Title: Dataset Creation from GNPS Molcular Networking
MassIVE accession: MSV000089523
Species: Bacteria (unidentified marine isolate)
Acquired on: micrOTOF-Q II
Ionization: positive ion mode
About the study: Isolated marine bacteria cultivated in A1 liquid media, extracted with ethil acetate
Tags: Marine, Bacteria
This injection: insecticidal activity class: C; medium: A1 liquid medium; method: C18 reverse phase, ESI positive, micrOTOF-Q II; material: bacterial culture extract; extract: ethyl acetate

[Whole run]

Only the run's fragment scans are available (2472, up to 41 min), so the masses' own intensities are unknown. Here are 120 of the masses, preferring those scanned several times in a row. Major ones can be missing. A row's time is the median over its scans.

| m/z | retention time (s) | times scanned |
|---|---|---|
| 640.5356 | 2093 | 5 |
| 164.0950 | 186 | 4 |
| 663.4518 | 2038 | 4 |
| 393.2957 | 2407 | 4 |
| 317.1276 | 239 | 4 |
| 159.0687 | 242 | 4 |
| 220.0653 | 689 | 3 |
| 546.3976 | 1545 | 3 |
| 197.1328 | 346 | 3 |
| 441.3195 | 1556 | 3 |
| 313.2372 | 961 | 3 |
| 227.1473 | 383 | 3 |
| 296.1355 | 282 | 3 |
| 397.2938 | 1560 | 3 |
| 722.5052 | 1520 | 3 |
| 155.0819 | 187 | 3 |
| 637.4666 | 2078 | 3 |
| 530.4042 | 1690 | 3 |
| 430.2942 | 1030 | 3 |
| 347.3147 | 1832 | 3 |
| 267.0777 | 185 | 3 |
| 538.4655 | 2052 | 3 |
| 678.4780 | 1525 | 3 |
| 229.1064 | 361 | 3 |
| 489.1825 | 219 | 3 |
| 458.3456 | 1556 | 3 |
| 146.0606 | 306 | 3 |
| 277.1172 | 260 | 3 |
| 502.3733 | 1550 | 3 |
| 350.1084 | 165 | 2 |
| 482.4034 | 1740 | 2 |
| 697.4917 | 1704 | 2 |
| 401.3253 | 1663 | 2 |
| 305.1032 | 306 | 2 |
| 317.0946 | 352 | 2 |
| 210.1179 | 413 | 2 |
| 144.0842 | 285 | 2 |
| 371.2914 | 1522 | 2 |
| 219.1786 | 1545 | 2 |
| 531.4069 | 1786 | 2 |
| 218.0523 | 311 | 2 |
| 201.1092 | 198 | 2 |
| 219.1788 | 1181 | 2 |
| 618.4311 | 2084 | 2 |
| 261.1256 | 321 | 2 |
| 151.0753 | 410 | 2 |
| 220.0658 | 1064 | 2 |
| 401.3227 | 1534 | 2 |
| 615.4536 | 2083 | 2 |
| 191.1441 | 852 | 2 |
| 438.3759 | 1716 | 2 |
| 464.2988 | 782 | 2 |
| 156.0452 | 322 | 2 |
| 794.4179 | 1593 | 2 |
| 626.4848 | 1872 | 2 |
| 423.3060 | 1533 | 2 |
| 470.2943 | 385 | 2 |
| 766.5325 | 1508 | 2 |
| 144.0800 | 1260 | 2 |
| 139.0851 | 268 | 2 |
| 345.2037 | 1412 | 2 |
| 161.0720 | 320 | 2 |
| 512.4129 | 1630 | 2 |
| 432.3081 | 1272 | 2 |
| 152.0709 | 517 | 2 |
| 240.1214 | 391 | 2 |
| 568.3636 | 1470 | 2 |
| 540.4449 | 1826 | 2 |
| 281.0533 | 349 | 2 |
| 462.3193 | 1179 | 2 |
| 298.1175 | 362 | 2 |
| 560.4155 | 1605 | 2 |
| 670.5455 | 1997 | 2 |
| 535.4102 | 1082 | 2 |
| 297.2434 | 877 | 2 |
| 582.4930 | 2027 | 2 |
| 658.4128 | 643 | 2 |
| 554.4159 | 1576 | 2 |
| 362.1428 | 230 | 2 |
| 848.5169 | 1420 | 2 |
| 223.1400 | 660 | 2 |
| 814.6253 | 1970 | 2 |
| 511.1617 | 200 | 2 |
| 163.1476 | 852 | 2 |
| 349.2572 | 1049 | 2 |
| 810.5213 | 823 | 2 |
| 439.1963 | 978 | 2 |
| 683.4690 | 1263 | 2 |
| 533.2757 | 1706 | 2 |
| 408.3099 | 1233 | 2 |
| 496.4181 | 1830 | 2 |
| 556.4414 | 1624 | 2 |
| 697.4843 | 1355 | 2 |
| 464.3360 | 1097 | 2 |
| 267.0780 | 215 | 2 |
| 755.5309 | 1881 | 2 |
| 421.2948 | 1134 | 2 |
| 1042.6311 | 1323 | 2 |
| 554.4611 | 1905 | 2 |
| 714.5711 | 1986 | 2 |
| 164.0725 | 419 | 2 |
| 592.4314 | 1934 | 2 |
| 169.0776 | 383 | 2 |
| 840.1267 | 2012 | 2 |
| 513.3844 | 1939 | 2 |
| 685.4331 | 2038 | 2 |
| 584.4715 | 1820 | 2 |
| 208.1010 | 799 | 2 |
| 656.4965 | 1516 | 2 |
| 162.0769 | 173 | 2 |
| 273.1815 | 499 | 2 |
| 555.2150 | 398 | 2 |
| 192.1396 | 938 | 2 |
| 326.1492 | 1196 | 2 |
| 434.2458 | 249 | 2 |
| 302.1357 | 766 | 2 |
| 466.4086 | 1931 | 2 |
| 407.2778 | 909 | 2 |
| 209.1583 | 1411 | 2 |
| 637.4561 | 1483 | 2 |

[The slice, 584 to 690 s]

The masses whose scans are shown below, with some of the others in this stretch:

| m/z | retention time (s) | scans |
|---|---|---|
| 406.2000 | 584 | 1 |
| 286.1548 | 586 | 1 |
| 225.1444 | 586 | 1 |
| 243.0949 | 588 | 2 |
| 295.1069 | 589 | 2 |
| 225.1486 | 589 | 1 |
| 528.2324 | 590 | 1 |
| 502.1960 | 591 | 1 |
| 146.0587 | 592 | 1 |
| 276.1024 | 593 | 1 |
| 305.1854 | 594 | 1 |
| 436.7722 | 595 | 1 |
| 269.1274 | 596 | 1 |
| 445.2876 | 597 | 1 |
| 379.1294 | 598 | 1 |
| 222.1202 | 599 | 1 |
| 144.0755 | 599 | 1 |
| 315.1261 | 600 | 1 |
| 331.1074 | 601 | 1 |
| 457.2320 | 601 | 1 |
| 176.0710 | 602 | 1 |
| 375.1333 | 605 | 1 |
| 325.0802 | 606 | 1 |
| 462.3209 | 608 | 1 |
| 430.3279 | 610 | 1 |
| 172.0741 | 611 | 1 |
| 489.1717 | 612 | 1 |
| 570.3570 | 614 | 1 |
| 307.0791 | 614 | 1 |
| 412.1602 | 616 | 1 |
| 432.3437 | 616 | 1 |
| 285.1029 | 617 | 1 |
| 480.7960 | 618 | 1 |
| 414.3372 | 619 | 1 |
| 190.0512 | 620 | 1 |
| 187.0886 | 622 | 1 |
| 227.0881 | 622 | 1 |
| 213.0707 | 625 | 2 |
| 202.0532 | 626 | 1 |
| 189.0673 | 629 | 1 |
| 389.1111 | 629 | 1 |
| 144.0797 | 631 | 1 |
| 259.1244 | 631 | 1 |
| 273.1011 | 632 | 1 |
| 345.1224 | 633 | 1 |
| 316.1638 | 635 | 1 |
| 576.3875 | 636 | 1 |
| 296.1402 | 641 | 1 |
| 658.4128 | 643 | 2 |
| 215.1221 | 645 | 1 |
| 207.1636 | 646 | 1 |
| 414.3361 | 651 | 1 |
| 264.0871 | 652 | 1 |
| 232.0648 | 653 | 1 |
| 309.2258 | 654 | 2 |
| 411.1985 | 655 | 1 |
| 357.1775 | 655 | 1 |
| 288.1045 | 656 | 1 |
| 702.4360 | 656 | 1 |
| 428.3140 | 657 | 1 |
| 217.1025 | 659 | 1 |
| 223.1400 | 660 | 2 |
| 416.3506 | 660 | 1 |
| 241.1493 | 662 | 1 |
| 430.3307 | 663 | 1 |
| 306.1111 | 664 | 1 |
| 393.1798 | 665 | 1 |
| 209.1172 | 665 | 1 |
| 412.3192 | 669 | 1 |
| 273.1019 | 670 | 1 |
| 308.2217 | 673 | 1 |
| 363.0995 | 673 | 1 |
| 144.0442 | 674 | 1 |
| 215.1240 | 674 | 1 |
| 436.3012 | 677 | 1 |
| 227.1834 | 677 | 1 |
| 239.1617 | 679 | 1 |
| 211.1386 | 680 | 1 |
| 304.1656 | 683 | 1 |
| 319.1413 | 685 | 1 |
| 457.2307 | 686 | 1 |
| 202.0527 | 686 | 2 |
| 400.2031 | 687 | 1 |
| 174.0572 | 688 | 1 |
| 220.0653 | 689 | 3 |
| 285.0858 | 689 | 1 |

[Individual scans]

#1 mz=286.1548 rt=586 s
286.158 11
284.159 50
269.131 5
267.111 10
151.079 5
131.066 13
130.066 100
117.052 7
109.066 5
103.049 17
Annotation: Tentative composition C16H20N3O2+. (p = 0.59).
Fragment ions:
- 130.066 C9H8N+
- 109.066 C7H9O+
- 103.049 C3H7N2O2+

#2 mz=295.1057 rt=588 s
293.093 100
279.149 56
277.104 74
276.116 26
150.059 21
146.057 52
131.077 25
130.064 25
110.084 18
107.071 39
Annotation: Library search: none. No confident formula.

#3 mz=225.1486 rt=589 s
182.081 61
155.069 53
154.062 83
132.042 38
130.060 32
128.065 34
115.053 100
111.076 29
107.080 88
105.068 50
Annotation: Tentative composition C13H21O3+. Much of the strong signal is not assigned to this ion.

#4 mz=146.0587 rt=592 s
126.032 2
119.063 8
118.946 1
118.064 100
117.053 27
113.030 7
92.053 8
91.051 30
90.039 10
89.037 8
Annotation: Composition C9H8NO+; not identified further. A better scan would help confirm this. (p = 0.95).
Fragment ions:
- 118.064 C8H8N+
- 89.037 C7H5+

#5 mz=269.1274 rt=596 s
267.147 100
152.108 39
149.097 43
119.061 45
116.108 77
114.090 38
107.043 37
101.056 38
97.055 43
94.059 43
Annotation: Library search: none. No confident formula. By mass alone: 116.108 C6H14NO+.

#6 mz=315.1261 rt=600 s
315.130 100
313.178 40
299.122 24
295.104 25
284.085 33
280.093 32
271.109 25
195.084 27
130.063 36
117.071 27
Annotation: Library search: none. No confident formula. Mass differences fit CH5N to 284.085.

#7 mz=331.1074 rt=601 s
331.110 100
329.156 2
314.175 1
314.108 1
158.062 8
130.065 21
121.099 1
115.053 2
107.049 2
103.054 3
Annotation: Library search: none. Tentative formulas, best first: C17H16FN2O4+, score 0.50; C17H19N2O3S+, score 0.14; C12H19N4O5S+, score 0.10. Top candidate: [M+H]+ of C17H15FN2O4. Under C17H16FN2O4+: fragments: 158.062 C7H9FNO2+, 121.099 C9H13+, 115.053 C9H7+.

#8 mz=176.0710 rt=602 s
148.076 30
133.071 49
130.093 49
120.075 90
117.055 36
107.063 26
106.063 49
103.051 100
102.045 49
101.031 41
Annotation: Likely formula C10H9NO2 ([M+H]+, ion C10H10NO2+). Much of the strong signal is not assigned to this ion.

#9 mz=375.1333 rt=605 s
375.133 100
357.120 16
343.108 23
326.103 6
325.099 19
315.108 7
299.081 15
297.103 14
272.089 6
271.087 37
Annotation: Likely formula C22H18N2O4 ([M+H]+, ion C22H19N2O4+). (p = 0.86).
Fragment ions:
- 375.133 precursor
- 357.120 C22H17N2O3+
- 343.108 C21H15N2O3+
- 325.099 C21H13N2O2+
- 315.108 C20H15N2O2+
- 299.081 C19H11N2O2+
- 297.103 C20H13N2O+
- 271.087 C18H11N2O+

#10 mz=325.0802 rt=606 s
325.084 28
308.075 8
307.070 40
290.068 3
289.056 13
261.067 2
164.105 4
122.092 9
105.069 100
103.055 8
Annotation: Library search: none. Tentative formulas, best first: C15H14N2NaO5+, score 0.26. Mass differences fit H2O to 307.070, 2 H2O to 289.056.

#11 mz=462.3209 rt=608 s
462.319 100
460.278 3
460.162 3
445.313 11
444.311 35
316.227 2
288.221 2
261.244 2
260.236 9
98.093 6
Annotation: Tentative composition C27H44NO5+. (p = 0.83).
Fragment ions:
- 462.319 precursor
- 444.311 C27H42NO4+
- 316.227 C20H30NO2+
- 260.236 C18H30N+

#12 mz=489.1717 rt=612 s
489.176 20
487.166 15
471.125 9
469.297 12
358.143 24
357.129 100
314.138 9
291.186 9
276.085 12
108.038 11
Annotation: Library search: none. No confident formula. Mass differences fit C5H8O4 to 357.129.

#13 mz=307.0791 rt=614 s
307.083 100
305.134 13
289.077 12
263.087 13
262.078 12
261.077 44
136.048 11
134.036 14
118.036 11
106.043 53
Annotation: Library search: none. No confident formula. Mass differences fit CO2 to 263.087.

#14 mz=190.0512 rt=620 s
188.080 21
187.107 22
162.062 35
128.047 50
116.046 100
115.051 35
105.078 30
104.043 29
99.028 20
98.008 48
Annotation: Likely formula C10H7NO3 ([M+H]+, ion C10H8NO3+). Much of the strong signal is not assigned to this ion.

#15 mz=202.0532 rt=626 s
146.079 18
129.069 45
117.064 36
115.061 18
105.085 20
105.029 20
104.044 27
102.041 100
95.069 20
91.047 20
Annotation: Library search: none. No confident formula.

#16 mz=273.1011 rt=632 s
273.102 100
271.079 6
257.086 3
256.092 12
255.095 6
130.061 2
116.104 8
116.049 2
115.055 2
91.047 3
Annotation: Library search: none. No confident formula. By mass alone: 116.049 C8H6N+.

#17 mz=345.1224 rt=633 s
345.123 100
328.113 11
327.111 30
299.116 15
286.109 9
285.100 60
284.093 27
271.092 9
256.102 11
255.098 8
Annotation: Likely formula C21H16N2O3 ([M+H]+, ion C21H17N2O3+). (p = 0.85).
Fragment ions:
- 345.123 precursor
- 327.111 C21H15N2O2+
- 299.116 C20H15N2O+
- 285.100 C19H13N2O+

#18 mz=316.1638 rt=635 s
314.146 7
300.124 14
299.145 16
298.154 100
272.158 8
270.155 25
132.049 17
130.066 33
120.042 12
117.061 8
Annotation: Tentative composition C17H22N3O3+. (p = 0.67).
Fragment ions:
- 298.154 C17H20N3O2+
- 130.066 C9H8N+
- 120.042 C7H6NO+

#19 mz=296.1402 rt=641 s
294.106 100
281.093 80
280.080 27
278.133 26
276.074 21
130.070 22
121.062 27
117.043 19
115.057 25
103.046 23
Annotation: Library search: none. No confident formula.

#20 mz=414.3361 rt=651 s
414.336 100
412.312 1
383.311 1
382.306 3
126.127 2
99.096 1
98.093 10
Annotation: Likely formula C27H43NO2 ([M+H]+, ion C27H44NO2+).

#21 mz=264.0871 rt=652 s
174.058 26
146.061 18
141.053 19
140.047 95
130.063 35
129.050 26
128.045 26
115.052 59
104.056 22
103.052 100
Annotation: Tentative composition C13H14NO5+. (p = 0.60).
Fragment ions:
- 130.063 C9H8N+
- 115.052 C9H7+
- 103.052 C8H7+

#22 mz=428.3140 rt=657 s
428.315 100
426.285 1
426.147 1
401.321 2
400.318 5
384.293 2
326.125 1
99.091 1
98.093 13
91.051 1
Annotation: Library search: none. No confident formula. Mass differences fit CO to 400.318. By mass alone: 99.091 C5H11N2+.

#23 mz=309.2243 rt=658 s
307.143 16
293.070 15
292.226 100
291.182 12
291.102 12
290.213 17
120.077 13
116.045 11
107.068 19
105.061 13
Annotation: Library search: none. No confident formula. By mass alone: 107.068 C4H11O3+.

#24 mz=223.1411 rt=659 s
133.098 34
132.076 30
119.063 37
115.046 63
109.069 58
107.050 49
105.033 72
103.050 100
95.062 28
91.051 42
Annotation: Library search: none. No confident formula. Mass differences fit C3H9NO2 to 132.076.

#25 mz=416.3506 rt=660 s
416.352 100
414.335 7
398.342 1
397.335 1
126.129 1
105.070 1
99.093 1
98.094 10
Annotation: Composition C27H46NO2+; not identified further.

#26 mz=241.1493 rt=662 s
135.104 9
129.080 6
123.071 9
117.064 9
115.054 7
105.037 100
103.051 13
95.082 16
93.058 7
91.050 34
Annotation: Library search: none. No confident formula. By mass alone: 117.064 C4H9N2O2+.

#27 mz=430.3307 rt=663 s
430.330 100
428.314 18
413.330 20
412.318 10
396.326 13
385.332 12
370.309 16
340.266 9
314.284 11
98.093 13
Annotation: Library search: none. Tentative formulas, best first: C27H44NO3+, score 0.80. Under C27H44NO3+: fragment formulas: 412.318 C27H42NO2+, 370.309 C25H40NO+, 314.284 C22H36N+. Mass differences fit H2O to 412.318, C2H4O2 to 370.309.

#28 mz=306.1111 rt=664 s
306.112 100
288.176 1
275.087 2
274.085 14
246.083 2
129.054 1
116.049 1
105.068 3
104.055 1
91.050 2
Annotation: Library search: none. No confident formula. Mass differences fit CH4O to 274.085.

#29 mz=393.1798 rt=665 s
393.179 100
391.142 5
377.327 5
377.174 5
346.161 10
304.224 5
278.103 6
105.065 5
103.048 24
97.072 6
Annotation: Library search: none. No confident formula. By mass alone: 103.048 C3H7N2O2+.

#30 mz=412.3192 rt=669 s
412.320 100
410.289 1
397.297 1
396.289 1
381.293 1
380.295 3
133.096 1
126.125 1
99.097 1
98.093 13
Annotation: Composition C27H42NO2+; not identified further.

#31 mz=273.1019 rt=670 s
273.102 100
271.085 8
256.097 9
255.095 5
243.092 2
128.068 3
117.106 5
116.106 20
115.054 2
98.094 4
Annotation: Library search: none. Tentative formulas, best first: C15H14FN2O2+, score 0.64. Top candidate: [M+H]+ of C15H13FN2O2. Under C15H14FN2O2+: fragments: 243.092 C14H12FN2O+, 128.068 C6H10NO2+.

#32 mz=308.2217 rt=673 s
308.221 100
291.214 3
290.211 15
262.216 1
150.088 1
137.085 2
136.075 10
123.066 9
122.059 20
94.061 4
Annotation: Likely formula C18H29NO3 ([M+H]+, ion C18H30NO3+). (p = 0.97).
Possible structures for C18H29NO3 [M+H]+ (probability):
- 0.18 1-hydroxy-12-(5-hydroxy-6-methylpyridin-2-yl)dodecan-6-one, Cc1nc(CCCCCCC(=O)CCCCCO)ccc1O
- 0.04 Cc1ccc(O)c(CCCCCCCCCCCC(=O)O)n1 (in silico)
- 0.78 not listed
Fragment ions:
- 308.221 precursor
- 290.211 C18H28NO2+
- 262.216 C17H28NO+
- 136.075 C8H10NO+
- 122.059 C7H8NO+

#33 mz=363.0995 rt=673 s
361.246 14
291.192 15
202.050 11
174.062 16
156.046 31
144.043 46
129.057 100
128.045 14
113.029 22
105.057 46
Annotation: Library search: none. Tentative formulas, best first: C17H19N2O5S+, score 0.30.

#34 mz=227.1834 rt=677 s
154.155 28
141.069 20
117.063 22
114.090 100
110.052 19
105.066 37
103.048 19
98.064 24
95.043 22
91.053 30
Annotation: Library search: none. No confident formula.

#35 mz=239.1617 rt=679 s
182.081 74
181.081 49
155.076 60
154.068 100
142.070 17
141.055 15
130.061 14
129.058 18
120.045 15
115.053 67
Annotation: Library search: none. No confident formula.

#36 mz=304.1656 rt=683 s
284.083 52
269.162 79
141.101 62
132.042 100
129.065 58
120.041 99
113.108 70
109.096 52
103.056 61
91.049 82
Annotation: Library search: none. Tentative formulas, best first: C16H22N3O3+, score 0.19. By mass alone: 113.108 C6H13N2+.

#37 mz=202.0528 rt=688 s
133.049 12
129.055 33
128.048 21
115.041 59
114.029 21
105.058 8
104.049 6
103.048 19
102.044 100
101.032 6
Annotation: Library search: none. Tentative formulas, best first: C8H12NO3S+, score 0.56. Top candidate: [M+H]+ of C8H11NO3S.

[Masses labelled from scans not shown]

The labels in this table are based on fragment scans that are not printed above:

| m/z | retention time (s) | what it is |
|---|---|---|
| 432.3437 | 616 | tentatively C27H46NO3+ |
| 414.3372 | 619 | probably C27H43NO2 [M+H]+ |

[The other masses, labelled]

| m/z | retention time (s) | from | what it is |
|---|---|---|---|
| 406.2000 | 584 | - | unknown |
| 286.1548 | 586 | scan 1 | tentatively C16H20N3O2+ |
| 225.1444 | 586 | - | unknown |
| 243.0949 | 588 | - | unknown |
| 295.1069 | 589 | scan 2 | unknown |
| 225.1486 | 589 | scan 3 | tentatively C13H21O3+ (the spectrum may be mixed) |
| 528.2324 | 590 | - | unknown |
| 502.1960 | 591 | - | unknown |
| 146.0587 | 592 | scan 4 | probably C9H8NO+ |
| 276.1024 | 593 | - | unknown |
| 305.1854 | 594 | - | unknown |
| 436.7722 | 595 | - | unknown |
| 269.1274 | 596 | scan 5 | unknown |
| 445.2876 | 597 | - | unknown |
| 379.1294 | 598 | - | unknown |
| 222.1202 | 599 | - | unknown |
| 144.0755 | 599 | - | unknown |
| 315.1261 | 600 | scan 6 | unknown |
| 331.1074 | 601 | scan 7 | unknown |
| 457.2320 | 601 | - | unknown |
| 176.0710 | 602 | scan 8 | probably C10H9NO2 [M+H]+ (the spectrum may be mixed) |
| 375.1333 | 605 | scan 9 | probably C22H18N2O4 [M+H]+ |
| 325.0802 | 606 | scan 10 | unknown |
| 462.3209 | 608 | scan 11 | tentatively C27H44NO5+ |
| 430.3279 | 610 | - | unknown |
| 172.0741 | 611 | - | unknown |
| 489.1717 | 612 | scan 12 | unknown |
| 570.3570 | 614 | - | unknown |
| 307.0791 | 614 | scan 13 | unknown |
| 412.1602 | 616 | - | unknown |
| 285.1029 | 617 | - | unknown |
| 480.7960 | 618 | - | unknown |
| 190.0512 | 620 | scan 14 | probably C10H7NO3 [M+H]+ (the spectrum may be mixed) |
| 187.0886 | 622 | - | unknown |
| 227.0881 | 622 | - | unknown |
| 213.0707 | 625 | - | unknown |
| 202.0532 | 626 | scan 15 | unknown |
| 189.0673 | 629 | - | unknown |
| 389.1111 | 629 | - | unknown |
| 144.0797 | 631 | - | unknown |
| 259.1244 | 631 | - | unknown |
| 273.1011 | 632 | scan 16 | unknown |
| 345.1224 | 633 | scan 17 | probably C21H16N2O3 [M+H]+ |
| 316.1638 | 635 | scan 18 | tentatively C17H22N3O3+ |
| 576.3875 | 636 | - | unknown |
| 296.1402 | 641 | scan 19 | unknown |
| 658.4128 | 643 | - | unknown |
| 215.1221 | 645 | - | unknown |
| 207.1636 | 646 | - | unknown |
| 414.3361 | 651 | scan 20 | probably C27H43NO2 [M+H]+ |
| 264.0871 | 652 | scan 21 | tentatively C13H14NO5+ |
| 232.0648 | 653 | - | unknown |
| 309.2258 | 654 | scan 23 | unknown |
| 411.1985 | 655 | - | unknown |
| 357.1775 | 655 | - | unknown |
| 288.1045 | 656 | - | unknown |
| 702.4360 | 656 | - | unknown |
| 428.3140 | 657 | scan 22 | unknown |
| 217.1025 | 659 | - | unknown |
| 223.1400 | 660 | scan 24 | unknown |
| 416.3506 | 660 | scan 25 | probably C27H46NO2+ |
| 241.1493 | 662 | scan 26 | unknown |
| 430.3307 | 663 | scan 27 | unknown |
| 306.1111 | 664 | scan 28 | unknown |
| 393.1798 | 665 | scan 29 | unknown |
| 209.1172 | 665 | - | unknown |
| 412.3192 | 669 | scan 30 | probably C27H42NO2+ |
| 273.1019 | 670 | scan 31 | unknown |
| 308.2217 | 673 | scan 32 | probably C18H29NO3 [M+H]+ |
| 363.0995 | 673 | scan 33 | unknown |
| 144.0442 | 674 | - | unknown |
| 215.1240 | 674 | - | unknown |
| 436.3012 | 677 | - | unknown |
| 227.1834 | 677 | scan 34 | unknown |
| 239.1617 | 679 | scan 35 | unknown |
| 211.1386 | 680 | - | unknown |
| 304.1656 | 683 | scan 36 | unknown |
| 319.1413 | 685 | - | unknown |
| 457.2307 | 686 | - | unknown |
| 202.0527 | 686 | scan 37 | unknown |
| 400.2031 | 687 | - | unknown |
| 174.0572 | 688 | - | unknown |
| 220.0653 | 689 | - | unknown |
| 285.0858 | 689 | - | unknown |